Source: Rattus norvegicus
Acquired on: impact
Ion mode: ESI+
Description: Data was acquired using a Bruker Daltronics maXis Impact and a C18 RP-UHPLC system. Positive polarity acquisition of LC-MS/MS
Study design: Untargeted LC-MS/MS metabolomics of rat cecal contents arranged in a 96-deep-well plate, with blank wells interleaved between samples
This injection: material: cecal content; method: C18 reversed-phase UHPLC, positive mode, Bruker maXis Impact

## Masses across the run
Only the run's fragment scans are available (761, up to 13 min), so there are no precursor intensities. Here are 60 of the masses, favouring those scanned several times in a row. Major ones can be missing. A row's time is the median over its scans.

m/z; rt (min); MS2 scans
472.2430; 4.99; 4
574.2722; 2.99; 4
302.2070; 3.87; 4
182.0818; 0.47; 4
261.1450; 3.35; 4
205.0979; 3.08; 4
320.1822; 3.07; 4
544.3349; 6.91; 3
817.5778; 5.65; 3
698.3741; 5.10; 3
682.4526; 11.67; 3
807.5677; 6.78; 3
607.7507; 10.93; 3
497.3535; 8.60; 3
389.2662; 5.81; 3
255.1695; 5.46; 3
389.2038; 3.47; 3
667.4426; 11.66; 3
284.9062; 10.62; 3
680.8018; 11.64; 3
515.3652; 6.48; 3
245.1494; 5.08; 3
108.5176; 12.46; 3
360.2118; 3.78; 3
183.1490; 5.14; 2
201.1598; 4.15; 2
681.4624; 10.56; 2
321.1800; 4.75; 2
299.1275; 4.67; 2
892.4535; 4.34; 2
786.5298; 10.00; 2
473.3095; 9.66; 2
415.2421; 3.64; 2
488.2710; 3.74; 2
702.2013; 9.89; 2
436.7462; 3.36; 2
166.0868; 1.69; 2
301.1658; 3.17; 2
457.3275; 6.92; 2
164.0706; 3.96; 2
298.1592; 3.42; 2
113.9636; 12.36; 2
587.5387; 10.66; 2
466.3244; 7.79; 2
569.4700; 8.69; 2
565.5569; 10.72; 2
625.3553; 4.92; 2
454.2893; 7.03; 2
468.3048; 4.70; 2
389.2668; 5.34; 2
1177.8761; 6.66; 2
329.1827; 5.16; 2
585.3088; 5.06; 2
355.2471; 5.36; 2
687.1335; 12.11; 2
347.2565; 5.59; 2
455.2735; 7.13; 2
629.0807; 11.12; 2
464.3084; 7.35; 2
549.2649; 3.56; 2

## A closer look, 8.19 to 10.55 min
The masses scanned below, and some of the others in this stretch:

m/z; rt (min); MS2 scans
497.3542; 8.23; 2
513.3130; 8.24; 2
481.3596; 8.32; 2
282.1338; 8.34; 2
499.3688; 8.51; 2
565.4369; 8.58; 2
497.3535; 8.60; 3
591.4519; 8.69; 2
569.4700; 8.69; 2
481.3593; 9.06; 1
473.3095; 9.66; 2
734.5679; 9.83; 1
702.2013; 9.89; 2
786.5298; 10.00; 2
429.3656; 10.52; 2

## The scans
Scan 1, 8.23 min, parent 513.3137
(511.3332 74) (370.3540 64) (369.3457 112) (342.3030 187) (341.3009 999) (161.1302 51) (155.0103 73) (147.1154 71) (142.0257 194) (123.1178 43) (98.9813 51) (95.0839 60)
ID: Probably LPG 18:0, C24H49O9P, as [M+H]+. Estimated probability 0.72.
Fragment ions: 341.3009 = C21H41O3+ loss of C3H9O6P; 161.1302 = C12H17+; 147.1154 = C11H15+; 123.1178 = C9H15+; 95.0839 = C7H11+

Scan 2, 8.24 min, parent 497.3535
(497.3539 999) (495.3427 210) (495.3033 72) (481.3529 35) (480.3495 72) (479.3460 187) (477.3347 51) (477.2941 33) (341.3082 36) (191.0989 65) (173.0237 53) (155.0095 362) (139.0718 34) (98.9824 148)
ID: Ion formula probably C30H50NaO4+. A better scan would help confirm this. Estimated probability 0.67.
Fragment ions: 497.3539 = precursor; 479.3460 = C30H48NaO3+ loss of H2O; 139.0718 = C6H12NaO2+

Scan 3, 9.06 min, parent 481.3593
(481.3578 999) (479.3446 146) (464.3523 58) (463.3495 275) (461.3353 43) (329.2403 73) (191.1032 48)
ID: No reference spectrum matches. Formula: undetermined. Mass differences fit H2O to 463.3495.

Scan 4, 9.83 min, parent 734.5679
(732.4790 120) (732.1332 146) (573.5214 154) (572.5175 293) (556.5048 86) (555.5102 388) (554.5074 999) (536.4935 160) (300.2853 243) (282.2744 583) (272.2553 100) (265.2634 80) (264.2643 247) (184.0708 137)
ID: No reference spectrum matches. Formula: undetermined. Mass differences fit C6H10O5 to 572.5175, C6H12O6 to 554.5074.

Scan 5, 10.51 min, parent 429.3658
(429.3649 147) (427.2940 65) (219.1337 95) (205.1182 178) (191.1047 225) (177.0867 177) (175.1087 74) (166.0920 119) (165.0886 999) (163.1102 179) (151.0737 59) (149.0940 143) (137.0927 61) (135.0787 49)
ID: Ion C29H49O2+, likely [M+H]+ of C29H48O2; structure open. Estimated probability 0.72.
Fragment ions: 191.1047 = C12H15O2+; 165.0886 = C10H13O2+; 163.1102 = C11H15O+; 151.0737 = C9H11O2+; 149.0940 = C10H13O+; 135.0787 = C9H11O+

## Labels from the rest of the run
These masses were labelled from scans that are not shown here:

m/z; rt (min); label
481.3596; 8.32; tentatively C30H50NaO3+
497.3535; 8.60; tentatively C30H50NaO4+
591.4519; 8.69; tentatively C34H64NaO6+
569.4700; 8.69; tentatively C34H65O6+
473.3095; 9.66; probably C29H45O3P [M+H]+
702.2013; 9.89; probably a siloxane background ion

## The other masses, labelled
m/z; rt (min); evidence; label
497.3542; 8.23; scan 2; tentatively C30H50NaO4+
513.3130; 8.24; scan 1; likely LPG 18:0, C24H49O9P [M+H]+
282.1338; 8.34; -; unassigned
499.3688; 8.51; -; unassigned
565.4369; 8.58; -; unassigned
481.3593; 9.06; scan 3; unassigned
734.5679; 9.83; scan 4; unassigned
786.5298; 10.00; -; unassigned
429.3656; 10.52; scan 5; probably C29H48O2 [M+H]+